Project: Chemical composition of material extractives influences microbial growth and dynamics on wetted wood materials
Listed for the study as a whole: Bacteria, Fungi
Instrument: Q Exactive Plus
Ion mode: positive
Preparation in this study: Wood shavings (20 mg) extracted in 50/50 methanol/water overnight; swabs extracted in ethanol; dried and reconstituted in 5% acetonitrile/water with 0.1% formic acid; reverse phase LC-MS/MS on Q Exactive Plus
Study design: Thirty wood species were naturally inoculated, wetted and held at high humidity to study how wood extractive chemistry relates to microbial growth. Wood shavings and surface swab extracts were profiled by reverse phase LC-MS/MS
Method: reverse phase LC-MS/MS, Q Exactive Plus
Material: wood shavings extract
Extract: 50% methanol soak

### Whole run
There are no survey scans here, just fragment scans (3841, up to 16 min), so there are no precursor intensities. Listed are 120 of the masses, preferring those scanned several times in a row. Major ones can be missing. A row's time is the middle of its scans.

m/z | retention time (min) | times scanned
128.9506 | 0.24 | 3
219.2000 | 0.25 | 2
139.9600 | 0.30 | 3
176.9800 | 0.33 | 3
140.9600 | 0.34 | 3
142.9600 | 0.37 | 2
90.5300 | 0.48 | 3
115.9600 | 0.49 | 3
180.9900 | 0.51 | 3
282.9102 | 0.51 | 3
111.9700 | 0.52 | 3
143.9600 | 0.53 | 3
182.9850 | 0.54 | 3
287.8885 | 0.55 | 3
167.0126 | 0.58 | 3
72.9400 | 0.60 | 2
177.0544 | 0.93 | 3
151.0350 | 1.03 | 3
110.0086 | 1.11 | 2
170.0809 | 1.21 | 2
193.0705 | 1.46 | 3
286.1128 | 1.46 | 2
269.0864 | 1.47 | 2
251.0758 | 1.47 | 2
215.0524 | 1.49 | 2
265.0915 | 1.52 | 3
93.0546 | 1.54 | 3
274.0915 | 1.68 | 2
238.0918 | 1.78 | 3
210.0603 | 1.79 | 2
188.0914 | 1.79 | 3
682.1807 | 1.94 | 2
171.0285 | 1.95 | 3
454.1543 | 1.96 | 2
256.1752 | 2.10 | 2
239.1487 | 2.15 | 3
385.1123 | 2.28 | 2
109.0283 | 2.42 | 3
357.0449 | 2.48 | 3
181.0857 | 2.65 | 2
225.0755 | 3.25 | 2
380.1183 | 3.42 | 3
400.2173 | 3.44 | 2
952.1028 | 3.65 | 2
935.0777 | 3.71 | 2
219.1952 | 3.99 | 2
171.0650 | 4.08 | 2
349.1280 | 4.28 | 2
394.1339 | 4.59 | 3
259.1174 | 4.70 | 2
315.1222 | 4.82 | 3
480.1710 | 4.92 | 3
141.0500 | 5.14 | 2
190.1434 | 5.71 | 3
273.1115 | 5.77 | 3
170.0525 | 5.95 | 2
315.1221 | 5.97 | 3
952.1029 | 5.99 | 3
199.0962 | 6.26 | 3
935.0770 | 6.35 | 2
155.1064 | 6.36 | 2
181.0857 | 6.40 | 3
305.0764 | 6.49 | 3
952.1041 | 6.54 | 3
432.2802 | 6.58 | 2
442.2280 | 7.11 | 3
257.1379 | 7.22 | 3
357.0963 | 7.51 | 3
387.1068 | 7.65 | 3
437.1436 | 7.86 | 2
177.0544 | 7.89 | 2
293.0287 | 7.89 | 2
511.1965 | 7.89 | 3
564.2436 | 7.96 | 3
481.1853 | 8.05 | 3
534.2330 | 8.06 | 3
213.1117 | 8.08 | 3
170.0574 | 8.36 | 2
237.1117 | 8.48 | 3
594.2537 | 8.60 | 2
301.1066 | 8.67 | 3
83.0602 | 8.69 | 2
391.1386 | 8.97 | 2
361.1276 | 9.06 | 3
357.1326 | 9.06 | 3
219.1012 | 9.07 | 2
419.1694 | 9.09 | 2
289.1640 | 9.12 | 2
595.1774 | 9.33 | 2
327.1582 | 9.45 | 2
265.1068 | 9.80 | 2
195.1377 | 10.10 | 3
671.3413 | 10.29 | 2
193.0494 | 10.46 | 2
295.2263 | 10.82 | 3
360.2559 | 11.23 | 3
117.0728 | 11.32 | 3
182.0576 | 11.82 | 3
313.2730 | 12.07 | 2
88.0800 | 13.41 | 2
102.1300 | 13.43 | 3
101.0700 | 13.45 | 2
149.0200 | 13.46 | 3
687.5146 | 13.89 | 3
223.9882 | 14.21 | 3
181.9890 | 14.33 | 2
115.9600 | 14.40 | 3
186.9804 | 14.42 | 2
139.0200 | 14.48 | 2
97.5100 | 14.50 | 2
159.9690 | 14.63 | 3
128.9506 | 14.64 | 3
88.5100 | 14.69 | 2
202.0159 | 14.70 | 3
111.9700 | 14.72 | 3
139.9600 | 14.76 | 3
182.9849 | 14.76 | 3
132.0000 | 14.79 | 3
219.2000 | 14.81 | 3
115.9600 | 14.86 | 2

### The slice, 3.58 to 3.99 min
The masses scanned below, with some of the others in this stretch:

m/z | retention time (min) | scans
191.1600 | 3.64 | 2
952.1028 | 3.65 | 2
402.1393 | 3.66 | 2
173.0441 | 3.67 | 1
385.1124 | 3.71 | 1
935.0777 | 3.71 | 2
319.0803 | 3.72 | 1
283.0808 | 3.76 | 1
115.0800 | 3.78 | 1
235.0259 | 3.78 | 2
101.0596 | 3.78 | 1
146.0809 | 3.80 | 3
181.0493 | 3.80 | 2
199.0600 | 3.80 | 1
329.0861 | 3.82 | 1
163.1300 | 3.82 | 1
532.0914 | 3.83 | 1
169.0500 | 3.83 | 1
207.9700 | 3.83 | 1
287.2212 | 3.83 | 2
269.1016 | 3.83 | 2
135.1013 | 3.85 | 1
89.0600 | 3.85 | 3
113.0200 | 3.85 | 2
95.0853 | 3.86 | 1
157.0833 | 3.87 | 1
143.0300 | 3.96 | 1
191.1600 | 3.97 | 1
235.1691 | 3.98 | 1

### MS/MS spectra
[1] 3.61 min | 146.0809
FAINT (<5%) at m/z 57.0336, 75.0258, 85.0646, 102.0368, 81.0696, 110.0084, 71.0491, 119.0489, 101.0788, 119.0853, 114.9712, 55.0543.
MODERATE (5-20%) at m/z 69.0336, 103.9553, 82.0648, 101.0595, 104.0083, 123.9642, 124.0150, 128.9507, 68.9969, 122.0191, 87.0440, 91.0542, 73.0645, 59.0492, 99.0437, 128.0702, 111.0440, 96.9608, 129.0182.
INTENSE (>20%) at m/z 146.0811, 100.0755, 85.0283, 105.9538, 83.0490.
C6H12NO3+; most likely C6H11NO3 as [M+H]+. No structure assigned. Confidence 0.91. Likely class: Carboxylic acids and derivatives.
Peaks:
  57.0336 C3H5O+ (loss of C3H7NO2)
  59.0492 C3H7O+ (loss of C3H5NO2)
  68.9969 C3HO2+
  69.0336 C4H5O+ (loss of C2H7NO2)
  71.0491 C4H7O+ (loss of C2H5NO2)
  73.0645 C4H9O+ (loss of C2H3NO2)
  82.0648 C5H8N+ (loss of CH2O2 + H2O)
  83.0490 C5H7O+ (loss of CH5NO2)
  85.0283 C4H5O2+ (loss of C2H7NO)
  85.0646 C5H9O+ (loss of CH3NO2)
  87.0440 C4H7O2+ (loss of C2H5NO)
  99.0437 C5H7O2+ (loss of CH5NO)
  100.0755 C5H10NO+ (loss of CH2O2)
  101.0595 C5H9O2+ (loss of CH3NO)
  111.0440 C6H7O2+ (loss of H2O + NH3)
  128.0702 C6H10NO2+ (loss of H2O)
  146.0811 precursor
Structure candidates for C6H11NO3 [M+H]+, most likely first:
  4% CN1CC(O)CC1C(=O)O
  4% O=C(O)C1CCC(O)CN1
  3% O=C(O)C1CC(O)CCN1
  89% other

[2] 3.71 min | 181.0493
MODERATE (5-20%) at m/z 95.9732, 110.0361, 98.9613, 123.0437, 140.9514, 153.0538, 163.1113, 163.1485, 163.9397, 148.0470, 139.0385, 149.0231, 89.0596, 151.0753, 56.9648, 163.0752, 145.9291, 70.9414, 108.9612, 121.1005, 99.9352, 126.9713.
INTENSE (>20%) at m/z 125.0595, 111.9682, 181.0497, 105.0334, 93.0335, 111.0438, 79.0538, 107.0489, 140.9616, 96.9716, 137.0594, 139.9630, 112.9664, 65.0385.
C9H9O4+; most likely C9H8O4 as [M+H]+. No structure assigned. Confidence 0.79.
Peaks:
  65.0385 C5H5+ (loss of C4H4O4)
  79.0538 C6H7+ (loss of C3H2O4)
  93.0335 C6H5O+ (loss of C3H4O3)
  105.0334 C7H5O+ (loss of C2H4O3)
  107.0489 C7H7O+ (loss of C2H2O3)
  110.0361 C6H6O2+•
  111.0438 C6H7O2+ (loss of C3H2O2)
  123.0437 C7H7O2+ (loss of C2H2O2)
  125.0595 C7H9O2+ (loss of C2O2)
  137.0594 C8H9O2+ (loss of CO2)
  139.0385 C7H7O3+ (loss of C2H2O)
  149.0231 C8H5O3+ (loss of CH4O)
  153.0538 C8H9O3+ (loss of CO)
  181.0497 precursor

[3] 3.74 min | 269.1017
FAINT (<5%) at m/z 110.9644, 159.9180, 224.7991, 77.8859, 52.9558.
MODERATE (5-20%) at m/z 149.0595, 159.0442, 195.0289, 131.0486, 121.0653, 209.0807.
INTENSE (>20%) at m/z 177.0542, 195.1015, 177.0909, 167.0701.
C13H17O6+; most likely C13H16O6 as [M+H]+. No structure assigned. Confidence 0.97.
Peaks:
  121.0653 C8H9O+ (loss of C5H8O5)
  131.0486 C9H7O+ (loss of C4H10O5)
  149.0595 C9H9O2+ (loss of C4H8O4)
  159.0442 C10H7O2+
  167.0701 C9H11O3+ (loss of C4H6O3)
  177.0542 C10H9O3+ (loss of C3H8O3)
  177.0909 C11H13O2+ (loss of C2H4O4)
  195.0289 C9H7O5+ (loss of C4H10O)
  195.1015 C11H15O3+ (loss of C2H2O3)
  209.0807 C11H13O4+ (loss of C2H4O2)
Structure candidates for C13H16O6 [M+H]+, most likely first:
  11% genipin 10-acetate, COC(=O)C1=COC(O)C2C(COC(C)=O)=CCC12
  9% COC(=O)C1=COC(OC(C)=O)C2C(C=O)CCC12
  80% other

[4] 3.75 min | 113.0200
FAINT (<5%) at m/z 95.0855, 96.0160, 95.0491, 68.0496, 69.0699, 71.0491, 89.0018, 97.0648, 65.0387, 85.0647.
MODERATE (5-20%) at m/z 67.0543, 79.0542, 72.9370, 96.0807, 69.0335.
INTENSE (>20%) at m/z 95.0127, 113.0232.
No formula scored well. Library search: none.

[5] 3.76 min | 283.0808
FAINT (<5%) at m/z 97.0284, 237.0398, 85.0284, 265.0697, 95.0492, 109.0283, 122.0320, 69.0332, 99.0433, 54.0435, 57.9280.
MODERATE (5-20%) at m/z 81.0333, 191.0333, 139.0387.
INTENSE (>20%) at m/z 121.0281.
Composition C13H15O7+; not identified further. Confidence 1.00.
Peaks:
  81.0333 C5H5O+
  121.0281 C7H5O2+ (loss of C6H10O5)
  139.0387 C7H7O3+ (loss of C6H8O4)
  191.0333 C10H7O4+ (loss of C3H8O3)

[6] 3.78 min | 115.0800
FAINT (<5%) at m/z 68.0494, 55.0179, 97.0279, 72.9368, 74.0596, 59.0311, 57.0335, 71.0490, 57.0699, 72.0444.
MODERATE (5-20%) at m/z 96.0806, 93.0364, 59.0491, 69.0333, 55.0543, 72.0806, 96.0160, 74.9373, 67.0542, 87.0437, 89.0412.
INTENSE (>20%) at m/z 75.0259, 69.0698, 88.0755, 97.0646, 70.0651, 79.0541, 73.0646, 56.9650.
No formula scored well. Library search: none.

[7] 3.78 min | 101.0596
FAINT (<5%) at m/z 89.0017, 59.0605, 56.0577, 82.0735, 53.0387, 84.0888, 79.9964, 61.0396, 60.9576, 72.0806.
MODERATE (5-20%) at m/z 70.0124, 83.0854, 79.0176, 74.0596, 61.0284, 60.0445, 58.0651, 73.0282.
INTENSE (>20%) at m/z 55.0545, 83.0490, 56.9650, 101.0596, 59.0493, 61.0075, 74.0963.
Composition C5H9O2+; not identified further. May be an in-source fragment. Confidence 1.00.
Peaks:
  53.0387 C4H5+ (loss of CH4O2)
  55.0545 C4H7+ (loss of CH2O2)
  59.0493 C3H7O+ (loss of C2H2O)
  61.0284 C2H5O2+ (loss of C3H4)
  73.0282 C3H5O2+ (loss of C2H4)
  83.0490 C5H7O+ (loss of H2O)
  101.0596 precursor

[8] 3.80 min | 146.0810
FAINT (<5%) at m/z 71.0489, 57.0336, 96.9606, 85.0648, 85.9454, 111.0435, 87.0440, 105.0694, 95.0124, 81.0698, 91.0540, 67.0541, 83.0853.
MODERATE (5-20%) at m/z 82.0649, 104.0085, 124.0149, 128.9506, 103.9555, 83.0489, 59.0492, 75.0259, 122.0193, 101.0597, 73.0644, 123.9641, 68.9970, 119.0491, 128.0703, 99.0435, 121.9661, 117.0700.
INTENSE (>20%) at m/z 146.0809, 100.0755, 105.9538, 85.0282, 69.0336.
C6H12NO3+; most likely C6H11NO3 as [M+H]+. No structure assigned. Confidence 0.92. Likely class: Carboxylic acids and derivatives.
Peaks:
  57.0336 C3H5O+ (loss of C3H7NO2)
  59.0492 C3H7O+ (loss of C3H5NO2)
  68.9970 C3HO2+
  69.0336 C4H5O+ (loss of C2H7NO2)
  71.0489 C4H7O+ (loss of C2H5NO2)
  73.0644 C4H9O+ (loss of C2H3NO2)
  82.0649 C5H8N+ (loss of CH2O2 + H2O)
  83.0489 C5H7O+ (loss of CH5NO2)
  85.0282 C4H5O2+ (loss of C2H7NO)
  85.0648 C5H9O+ (loss of CH3NO2)
  87.0440 C4H7O2+ (loss of C2H5NO)
  99.0435 C5H7O2+ (loss of CH5NO)
  100.0755 C5H10NO+ (loss of CH2O2)
  101.0597 C5H9O2+ (loss of CH3NO)
  111.0435 C6H7O2+ (loss of H2O + NH3)
  128.0703 C6H10NO2+ (loss of H2O)
  146.0809 precursor
Structure candidates for C6H11NO3 [M+H]+, most likely first:
  4% CN1CC(O)CC1C(=O)O
  4% O=C(O)C1CCC(O)CN1
  3% O=C(O)C1CC(O)CCN1
  89% other

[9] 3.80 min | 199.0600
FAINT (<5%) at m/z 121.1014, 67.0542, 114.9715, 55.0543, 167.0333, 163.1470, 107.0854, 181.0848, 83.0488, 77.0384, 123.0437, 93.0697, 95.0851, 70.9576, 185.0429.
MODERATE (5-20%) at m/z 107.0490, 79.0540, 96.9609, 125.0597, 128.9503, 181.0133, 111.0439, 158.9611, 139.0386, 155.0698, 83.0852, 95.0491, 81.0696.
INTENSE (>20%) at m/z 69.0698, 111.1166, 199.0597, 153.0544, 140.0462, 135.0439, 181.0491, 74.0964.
C9H11O5+; most likely C9H10O5 as [M+H]+. No structure assigned. Confidence 0.96.
Peaks:
  55.0543 C4H7+ (loss of C5H4O5)
  67.0542 C5H7+ (loss of C4H4O5)
  69.0698 C5H9+ (loss of C4H2O5)
  79.0540 C6H7+ (loss of C3H4O5)
  81.0696 C6H9+ (loss of C3H2O5)
  83.0852 C6H11+ (loss of C3O5)
  95.0491 C6H7O+ (loss of C3H4O4)
  107.0490 C7H7O+ (loss of C2H4O4)
  111.0439 C6H7O2+ (loss of C3H4O3)
  125.0597 C7H9O2+ (loss of C2H2O3)
  135.0439 C8H7O2+ (loss of CH2O2 + H2O)
  139.0386 C7H7O3+ (loss of C2H4O2)
  140.0462 C7H8O3+•
  153.0544 C8H9O3+ (loss of CH2O2)
  155.0698 C8H11O3+ (loss of CO2)
  167.0333 C8H7O4+ (loss of CH4O)
  181.0491 C9H9O4+ (loss of H2O)
  199.0597 precursor
Structure candidates for C9H10O5 [M+H]+, most likely first:
  11% Salvianic acid A, O=C(O)C(O)Cc1ccc(O)c(O)c1
  89% other

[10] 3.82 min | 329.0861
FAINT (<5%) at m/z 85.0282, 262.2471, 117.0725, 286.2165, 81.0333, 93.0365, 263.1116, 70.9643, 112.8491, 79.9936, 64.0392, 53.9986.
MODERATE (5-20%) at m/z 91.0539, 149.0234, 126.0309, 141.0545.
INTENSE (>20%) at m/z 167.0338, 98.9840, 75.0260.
Tentative composition C14H17O9+. Some main peaks are unassigned, so the spectrum may be mixed.

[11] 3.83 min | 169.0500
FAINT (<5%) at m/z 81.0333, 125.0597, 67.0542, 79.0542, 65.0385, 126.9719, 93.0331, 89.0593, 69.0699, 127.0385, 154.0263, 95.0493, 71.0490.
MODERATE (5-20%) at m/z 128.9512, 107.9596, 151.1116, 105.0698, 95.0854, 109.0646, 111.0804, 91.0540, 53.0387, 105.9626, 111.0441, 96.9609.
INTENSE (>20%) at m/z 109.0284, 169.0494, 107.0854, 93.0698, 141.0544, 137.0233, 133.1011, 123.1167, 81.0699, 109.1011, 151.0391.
C8H9O4+; most likely C8H8O4 as [M+H]+. No structure assigned. Confidence 0.98.
Peaks:
  53.0387 C4H5+ (loss of C4H4O4)
  65.0385 C5H5+ (loss of C3H4O4)
  67.0542 C5H7+ (loss of C3H2O4)
  69.0699 C5H9+ (loss of C3O4)
  79.0542 C6H7+ (loss of C2H2O4)
  81.0333 C5H5O+ (loss of C3H4O3)
  81.0699 C6H9+ (loss of C2O4)
  91.0540 C7H7+ (loss of CH2O4)
  93.0331 C6H5O+ (loss of C2H4O3)
  109.0284 C6H5O2+ (loss of C2H4O2)
  111.0441 C6H7O2+ (loss of C2H2O2)
  125.0597 C7H9O2+ (loss of CO2)
  127.0385 C6H7O3+ (loss of C2H2O)
  137.0233 C7H5O3+ (loss of CH4O)
  141.0544 C7H9O3+ (loss of CO)
  151.0391 C8H7O3+ (loss of H2O)
  169.0494 precursor
Structure candidates for C8H8O4 [M+H]+, most likely first:
  16% 2,6-Dimethoxyquinone, COC1=CC(=O)C=C(OC)C1=O
  10% 2,5-Dimethoxy-1,4-benzoquinone, COC1=CC(=O)C(OC)=CC1=O
  4% 4,5-dimethoxycyclohexa-3,5-diene-1,2-dione, COC1=CC(=O)C(=O)C=C1OC
  4% 3,5-dimethoxycyclohexa-3,5-diene-1,2-dione, COC1=CC(=O)C(=O)C(OC)=C1
  66% other

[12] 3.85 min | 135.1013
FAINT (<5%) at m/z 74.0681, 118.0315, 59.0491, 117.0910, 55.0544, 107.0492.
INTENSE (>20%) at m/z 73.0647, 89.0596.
Composition C6H15O3+; not identified further. Confidence 1.00. Likely class: Organooxygen compounds.
Peaks:
  73.0647 C4H9O+ (loss of C2H6O2)
  89.0596 C4H9O2+ (loss of C2H6O)

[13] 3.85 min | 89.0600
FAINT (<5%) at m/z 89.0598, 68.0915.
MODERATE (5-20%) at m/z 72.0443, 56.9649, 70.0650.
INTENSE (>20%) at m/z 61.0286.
Composition C4H9O2+; not identified further. May be an in-source fragment. Confidence 0.98.
Peaks:
  61.0286 C2H5O2+ (loss of C2H4)
  89.0598 precursor

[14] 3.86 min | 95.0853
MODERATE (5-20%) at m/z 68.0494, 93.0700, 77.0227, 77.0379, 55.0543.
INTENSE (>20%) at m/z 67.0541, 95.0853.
Composition C7H11+; not identified further. May be an in-source fragment. Confidence 1.00.
Peaks:
  55.0543 C4H7+ (loss of C3H4)
  67.0541 C5H7+ (loss of C2H4)
  95.0853 precursor

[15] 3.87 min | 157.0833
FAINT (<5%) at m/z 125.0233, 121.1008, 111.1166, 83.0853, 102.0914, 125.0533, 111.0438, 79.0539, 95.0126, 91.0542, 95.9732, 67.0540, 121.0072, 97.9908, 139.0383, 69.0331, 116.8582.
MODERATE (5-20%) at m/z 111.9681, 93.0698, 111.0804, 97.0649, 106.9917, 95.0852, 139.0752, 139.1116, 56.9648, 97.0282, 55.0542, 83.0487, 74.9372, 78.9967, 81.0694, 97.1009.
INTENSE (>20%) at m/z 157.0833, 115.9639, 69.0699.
Tentative composition C6H14NaO3+. Another ion of the same compound would help confirm this.

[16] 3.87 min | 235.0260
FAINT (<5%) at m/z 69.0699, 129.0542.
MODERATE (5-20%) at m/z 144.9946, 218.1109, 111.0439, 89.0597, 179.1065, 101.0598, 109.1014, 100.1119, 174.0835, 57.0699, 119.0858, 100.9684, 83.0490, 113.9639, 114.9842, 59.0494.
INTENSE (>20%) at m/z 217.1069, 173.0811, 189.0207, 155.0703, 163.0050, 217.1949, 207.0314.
Precursor loses CO to 207.0314, CH2O2 to 189.0207, SO3 to 155.0703. Low-mass fragments fit 155.0703 C8H11O3+, 101.0598 C5H9O2+, 89.0597 C4H9O2+, 59.0494 C3H7O+, 57.0699 C4H9+. No formula scored well. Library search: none.

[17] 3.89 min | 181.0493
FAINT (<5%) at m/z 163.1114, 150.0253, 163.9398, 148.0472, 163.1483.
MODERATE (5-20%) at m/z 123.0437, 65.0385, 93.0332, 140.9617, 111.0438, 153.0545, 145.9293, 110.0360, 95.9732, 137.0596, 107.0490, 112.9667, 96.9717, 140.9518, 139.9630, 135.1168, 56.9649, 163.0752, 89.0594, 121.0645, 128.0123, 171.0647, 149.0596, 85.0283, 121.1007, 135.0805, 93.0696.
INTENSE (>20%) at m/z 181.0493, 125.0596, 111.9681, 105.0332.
C9H9O4+; most likely C9H8O4 as [M+H]+. No structure assigned. Confidence 0.78.
Peaks:
  65.0385 C5H5+ (loss of C4H4O4)
  85.0283 C4H5O2+ (loss of C5H4O2)
  93.0332 C6H5O+ (loss of C3H4O3)
  93.0696 C7H9+ (loss of C2O4)
  105.0332 C7H5O+ (loss of C2H4O3)
  107.0490 C7H7O+ (loss of C2H2O3)
  110.0360 C6H6O2+•
  111.0438 C6H7O2+ (loss of C3H2O2)
  123.0437 C7H7O2+ (loss of C2H2O2)
  125.0596 C7H9O2+ (loss of C2O2)
  137.0596 C8H9O2+ (loss of CO2)
  153.0545 C8H9O3+ (loss of CO)
  181.0493 precursor

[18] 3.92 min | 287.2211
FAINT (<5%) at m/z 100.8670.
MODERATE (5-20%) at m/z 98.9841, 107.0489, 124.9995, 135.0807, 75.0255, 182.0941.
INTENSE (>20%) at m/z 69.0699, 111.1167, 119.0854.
[M+H]+ of C16H30O4; best candidate, uncertain: 2,2,4-Trimethyl-1,3-pentadienol diisobutyrate, CC(C)C(=O)OCC(C)(C)C(OC(=O)C(C)C)C(C)C. Confidence 0.58. Likely class: Carboxylic acids and derivatives.
Peaks:
  69.0699 C5H9+
  107.0489 C7H7O+
  111.1167 C8H15+ (loss of C8H16O4)
  119.0854 C9H11+
  135.0807 C9H11O+
Structure candidates for C16H30O4 [M+H]+, most likely first:
  58% 2,2,4-Trimethyl-1,3-pentadienol diisobutyrate, CC(C)C(=O)OCC(C)(C)C(OC(=O)C(C)C)C(C)C
  42% other

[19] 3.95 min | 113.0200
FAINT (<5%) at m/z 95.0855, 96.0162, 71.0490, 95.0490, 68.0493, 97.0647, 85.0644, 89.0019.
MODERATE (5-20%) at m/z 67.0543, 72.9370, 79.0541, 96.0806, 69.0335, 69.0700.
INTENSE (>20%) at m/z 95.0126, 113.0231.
No formula scored well. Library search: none.

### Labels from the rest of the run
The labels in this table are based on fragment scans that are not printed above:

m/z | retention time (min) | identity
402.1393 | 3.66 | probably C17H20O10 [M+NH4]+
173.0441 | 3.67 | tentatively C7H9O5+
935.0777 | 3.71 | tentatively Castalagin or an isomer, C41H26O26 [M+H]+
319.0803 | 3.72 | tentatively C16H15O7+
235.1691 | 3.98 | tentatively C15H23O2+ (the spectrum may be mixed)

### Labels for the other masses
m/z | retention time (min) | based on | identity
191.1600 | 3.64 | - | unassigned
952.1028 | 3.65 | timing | probably [M+NH4]+ of the molecule that gives 935.0777 (tentatively Castalagin or an isomer)
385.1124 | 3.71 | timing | probably [M+H]+ of the molecule that gives 402.1393 (C17H20O10)
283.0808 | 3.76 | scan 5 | C13H15O7+
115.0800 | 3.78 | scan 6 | unassigned
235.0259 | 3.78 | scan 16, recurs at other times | unassigned (perhaps background, or a peak's tail)
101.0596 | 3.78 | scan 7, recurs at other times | C5H9O2+ (perhaps background, or a peak's tail)
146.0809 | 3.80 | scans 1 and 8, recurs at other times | probably C6H11NO3 [M+H]+ (perhaps background, or a peak's tail)
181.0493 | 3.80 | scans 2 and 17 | probably C9H8O4 [M+H]+
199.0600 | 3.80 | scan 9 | probably C9H10O5 [M+H]+
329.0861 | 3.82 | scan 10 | tentatively C14H17O9+ (the spectrum may be mixed)
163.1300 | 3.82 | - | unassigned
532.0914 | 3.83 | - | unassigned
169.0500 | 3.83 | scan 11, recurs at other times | probably C8H8O4 [M+H]+ (perhaps background, or a peak's tail)
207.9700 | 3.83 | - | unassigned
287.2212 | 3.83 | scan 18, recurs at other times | tentatively 2,2,4-Trimethyl-1,3-pentadienol diisobutyrate, C16H30O4 [M+H]+, usually a lab contaminant (perhaps background, or a peak's tail)
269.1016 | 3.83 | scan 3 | probably C13H16O6 [M+H]+
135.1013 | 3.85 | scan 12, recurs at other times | C6H15O3+ (perhaps background, or a peak's tail)
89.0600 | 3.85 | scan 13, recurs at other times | C4H9O2+ (perhaps background, or a peak's tail)
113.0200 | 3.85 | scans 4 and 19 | unassigned
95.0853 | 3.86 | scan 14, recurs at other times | C7H11+ (perhaps background, or a peak's tail)
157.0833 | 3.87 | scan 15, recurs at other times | tentatively C6H14NaO3+ (perhaps background, or a peak's tail)
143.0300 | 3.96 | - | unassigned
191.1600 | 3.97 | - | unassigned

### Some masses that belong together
- At 3.66 min, 2 masses probably come from one molecule, C17H20O10: 402.1393 [M+NH4]+ and 385.1124 [M+H]+.
- At 3.71 min, 2 masses probably come from one molecule, tentatively Castalagin or an isomer (C41H26O26): 935.0777 [M+H]+ and 952.1028 [M+NH4]+.